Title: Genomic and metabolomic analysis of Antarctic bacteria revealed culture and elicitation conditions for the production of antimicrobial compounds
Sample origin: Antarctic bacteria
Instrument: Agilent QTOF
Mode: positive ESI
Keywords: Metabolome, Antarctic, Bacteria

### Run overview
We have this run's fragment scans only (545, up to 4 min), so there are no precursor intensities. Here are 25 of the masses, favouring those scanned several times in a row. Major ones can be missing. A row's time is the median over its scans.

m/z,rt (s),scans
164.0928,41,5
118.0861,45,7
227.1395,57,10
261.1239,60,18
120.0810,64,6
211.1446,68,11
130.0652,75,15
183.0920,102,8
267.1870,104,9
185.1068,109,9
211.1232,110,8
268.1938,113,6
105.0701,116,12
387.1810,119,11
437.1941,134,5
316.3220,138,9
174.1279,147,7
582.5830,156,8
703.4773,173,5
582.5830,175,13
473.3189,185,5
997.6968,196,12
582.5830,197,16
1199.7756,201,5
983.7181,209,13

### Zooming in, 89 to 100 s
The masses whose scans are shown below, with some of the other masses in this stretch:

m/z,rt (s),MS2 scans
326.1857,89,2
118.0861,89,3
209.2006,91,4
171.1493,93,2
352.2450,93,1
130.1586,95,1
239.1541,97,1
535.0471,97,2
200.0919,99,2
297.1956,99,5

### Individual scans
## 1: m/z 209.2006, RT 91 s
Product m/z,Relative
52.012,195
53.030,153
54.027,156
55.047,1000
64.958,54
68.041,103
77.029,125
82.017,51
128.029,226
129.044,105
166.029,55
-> Best ion formula, uncertain: C13H25N2+. This scan alone may not settle the call. Some main peaks are unassigned, so the spectrum may be mixed.

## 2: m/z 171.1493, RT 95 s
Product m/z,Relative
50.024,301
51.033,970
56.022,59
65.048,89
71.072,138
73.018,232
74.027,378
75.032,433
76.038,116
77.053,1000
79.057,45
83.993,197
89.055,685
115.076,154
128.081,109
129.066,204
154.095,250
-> The ion is C9H19N2O+. This scan alone may not settle the call. Some main peaks are unassigned, so the spectrum may be mixed.

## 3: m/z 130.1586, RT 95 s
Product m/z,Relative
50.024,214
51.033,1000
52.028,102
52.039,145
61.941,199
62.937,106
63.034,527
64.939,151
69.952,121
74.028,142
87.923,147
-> Best ion formula, uncertain: C8H20N+. Some main peaks are unassigned, so the spectrum may be mixed.

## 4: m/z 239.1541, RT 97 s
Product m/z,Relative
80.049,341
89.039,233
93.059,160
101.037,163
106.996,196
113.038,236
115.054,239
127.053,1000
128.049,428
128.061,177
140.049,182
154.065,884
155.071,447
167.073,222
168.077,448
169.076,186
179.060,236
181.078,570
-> Best ion formula, uncertain: C16H19N2+. Confidence 0.61.
Assigned peaks: 80.049 C5H6N+ | 89.039 C7H5+ | 113.038 C9H5+ | 115.054 C9H7+ | 127.053 C10H7+ | 128.049 C9H6N+ | 140.049 C10H6N+ | 154.065 C11H8N+ | 169.076 C11H9N2+

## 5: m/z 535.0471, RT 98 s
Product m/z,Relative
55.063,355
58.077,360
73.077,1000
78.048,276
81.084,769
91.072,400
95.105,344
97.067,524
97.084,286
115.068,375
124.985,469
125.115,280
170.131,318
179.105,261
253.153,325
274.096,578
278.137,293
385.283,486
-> By mass alone: 73.077 C3H9N2+. No formula scored well. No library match.

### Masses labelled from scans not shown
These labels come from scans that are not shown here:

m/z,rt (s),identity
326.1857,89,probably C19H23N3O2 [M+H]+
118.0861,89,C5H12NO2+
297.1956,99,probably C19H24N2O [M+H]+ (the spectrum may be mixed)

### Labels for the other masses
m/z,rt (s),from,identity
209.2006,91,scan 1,tentatively C13H25N2+ (the spectrum may be mixed)
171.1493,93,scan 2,probably C9H19N2O+ (the spectrum may be mixed)
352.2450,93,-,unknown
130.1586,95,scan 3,tentatively C8H20N+ (the spectrum may be mixed)
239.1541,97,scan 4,tentatively C16H19N2+
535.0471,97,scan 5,unknown
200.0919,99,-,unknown